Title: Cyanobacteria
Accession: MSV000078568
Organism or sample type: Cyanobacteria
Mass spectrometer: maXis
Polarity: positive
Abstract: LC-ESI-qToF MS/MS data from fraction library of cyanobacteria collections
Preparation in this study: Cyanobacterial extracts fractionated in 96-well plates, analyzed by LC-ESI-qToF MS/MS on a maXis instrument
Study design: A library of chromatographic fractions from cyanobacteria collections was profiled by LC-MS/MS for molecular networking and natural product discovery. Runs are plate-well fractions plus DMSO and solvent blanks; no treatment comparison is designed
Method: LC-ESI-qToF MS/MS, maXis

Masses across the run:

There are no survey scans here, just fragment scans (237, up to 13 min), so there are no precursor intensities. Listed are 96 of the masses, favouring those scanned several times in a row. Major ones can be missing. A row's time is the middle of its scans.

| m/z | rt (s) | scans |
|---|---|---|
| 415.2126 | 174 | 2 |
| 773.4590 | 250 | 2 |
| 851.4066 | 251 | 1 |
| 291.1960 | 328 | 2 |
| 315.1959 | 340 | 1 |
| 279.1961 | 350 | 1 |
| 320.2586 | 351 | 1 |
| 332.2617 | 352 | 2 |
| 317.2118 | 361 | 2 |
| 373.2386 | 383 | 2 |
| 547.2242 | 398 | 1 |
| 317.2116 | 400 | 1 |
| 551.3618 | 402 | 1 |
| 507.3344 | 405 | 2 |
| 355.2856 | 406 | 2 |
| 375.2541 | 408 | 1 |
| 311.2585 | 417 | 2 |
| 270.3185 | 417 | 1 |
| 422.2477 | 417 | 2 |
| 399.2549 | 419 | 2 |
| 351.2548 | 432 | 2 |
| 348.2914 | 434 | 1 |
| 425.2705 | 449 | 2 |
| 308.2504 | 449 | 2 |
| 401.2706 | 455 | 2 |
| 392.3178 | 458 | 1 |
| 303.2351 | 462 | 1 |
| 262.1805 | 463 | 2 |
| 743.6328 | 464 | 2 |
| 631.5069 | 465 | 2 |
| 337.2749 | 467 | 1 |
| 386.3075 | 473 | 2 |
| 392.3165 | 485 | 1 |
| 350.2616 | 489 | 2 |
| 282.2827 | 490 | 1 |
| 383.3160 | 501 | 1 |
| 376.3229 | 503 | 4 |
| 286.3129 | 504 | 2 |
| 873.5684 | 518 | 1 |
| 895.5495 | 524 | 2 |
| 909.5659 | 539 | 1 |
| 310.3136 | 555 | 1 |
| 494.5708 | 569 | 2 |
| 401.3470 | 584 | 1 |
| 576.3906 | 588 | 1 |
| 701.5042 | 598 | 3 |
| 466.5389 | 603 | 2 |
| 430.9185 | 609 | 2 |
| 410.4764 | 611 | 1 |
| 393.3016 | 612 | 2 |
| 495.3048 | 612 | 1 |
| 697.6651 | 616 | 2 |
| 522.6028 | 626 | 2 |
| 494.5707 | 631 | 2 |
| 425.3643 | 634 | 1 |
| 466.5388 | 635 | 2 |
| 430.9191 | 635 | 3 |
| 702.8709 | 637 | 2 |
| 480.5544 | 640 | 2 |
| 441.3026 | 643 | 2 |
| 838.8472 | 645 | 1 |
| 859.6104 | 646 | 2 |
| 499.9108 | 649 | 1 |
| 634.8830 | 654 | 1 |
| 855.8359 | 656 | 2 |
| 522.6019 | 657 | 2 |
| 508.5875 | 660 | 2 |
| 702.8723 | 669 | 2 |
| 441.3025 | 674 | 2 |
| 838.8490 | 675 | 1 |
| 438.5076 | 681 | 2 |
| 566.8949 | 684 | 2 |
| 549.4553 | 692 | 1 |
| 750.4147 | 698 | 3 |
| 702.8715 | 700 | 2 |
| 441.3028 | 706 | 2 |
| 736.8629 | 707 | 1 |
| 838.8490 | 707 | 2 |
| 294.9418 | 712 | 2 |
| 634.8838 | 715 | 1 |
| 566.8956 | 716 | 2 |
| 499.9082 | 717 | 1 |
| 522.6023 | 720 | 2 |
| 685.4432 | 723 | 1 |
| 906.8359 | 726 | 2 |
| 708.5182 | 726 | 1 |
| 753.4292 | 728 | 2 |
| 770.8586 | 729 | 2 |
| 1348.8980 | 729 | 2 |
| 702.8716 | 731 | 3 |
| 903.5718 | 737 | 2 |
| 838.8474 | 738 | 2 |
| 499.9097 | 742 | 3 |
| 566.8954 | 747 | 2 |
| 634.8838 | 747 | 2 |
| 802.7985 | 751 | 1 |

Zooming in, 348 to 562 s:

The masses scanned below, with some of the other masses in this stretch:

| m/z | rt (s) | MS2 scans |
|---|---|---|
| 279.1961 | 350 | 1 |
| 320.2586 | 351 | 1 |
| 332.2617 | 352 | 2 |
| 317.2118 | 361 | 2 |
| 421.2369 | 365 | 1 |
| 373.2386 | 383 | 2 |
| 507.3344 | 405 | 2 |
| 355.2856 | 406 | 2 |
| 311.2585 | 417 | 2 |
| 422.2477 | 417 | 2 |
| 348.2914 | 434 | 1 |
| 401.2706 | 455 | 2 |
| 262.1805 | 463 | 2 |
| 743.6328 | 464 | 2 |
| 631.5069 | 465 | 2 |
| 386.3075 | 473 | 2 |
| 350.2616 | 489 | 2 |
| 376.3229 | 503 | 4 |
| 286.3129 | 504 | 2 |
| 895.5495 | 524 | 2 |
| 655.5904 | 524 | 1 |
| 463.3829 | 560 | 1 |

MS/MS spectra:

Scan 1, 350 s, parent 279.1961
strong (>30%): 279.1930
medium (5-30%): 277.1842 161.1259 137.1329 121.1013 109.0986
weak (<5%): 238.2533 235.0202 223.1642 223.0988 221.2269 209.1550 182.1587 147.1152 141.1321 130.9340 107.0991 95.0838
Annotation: Ion formula probably C17H27O3+.

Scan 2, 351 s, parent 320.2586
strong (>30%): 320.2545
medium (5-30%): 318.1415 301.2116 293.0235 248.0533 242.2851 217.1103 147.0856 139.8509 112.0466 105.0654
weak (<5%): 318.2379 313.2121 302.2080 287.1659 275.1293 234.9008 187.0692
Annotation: Ion formula probably C20H34NO2+. This scan alone may not settle the call.

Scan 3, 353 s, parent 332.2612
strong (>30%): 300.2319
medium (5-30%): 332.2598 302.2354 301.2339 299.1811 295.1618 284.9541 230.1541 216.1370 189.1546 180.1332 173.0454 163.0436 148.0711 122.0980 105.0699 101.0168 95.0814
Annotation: Ion formula probably C21H34NO2+. Estimated probability 0.59.
Peak formulas, by exact mass:
  105.0699 = C8H9+
  122.0980 = C8H12N+
  216.1370 = C14H18NO+
  230.1541 = C15H20NO+
  300.2319 = C20H30NO+
  332.2598 = C21H34NO2+ precursor

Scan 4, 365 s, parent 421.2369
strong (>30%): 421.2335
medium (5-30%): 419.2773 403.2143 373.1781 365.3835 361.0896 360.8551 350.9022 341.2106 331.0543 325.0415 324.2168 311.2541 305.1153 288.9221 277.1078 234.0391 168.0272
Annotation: Ion formula probably C18H39NaO7P+. This scan alone may not settle the call.

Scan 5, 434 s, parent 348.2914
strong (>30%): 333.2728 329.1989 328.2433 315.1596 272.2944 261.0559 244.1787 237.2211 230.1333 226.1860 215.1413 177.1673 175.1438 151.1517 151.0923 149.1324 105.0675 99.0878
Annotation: Ion formula probably C20H39NNaO2+. This ion alone may not settle the call. Some main peaks are unassigned, so the spectrum may be mixed.

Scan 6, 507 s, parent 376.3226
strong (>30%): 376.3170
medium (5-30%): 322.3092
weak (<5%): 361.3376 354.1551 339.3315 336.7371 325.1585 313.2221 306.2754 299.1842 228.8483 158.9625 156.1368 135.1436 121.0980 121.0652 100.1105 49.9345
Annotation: Ion formula probably C24H42NO2+. This scan alone may not settle the call.

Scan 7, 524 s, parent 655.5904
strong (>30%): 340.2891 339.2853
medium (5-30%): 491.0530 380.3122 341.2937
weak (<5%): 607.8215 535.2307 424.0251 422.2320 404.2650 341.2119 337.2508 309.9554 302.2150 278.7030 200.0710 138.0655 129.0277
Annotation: Ion formula probably C38H80NaO6+. This scan alone may not settle the call. Estimated probability 0.64.

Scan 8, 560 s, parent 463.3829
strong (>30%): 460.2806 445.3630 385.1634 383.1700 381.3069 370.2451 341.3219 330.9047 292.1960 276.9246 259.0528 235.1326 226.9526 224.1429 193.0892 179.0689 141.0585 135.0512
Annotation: Ion formula probably C29H51O4+. This scan alone may not settle the call. Some main peaks are unassigned, so the spectrum may be mixed.

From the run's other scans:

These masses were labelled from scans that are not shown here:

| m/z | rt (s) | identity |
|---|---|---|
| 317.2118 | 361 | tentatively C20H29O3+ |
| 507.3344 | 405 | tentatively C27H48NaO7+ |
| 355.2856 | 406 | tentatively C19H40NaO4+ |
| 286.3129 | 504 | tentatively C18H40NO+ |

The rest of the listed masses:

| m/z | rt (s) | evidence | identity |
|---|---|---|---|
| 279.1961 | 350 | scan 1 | tentatively C17H27O3+ |
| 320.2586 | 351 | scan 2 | tentatively C20H34NO2+ |
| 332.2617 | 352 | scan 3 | tentatively C21H34NO2+ |
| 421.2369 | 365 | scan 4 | tentatively C18H39NaO7P+ |
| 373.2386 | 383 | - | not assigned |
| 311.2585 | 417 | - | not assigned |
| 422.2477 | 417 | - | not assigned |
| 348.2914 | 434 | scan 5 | tentatively C20H39NNaO2+ (the spectrum may be mixed) |
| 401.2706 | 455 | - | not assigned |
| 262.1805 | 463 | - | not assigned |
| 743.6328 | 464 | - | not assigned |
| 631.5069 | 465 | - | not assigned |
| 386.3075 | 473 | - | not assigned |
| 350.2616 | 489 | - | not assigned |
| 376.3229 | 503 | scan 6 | tentatively C24H42NO2+ |
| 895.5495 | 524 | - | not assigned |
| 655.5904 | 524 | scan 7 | tentatively C38H80NaO6+ |
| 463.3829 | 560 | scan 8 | tentatively C29H51O4+ (the spectrum may be mixed) |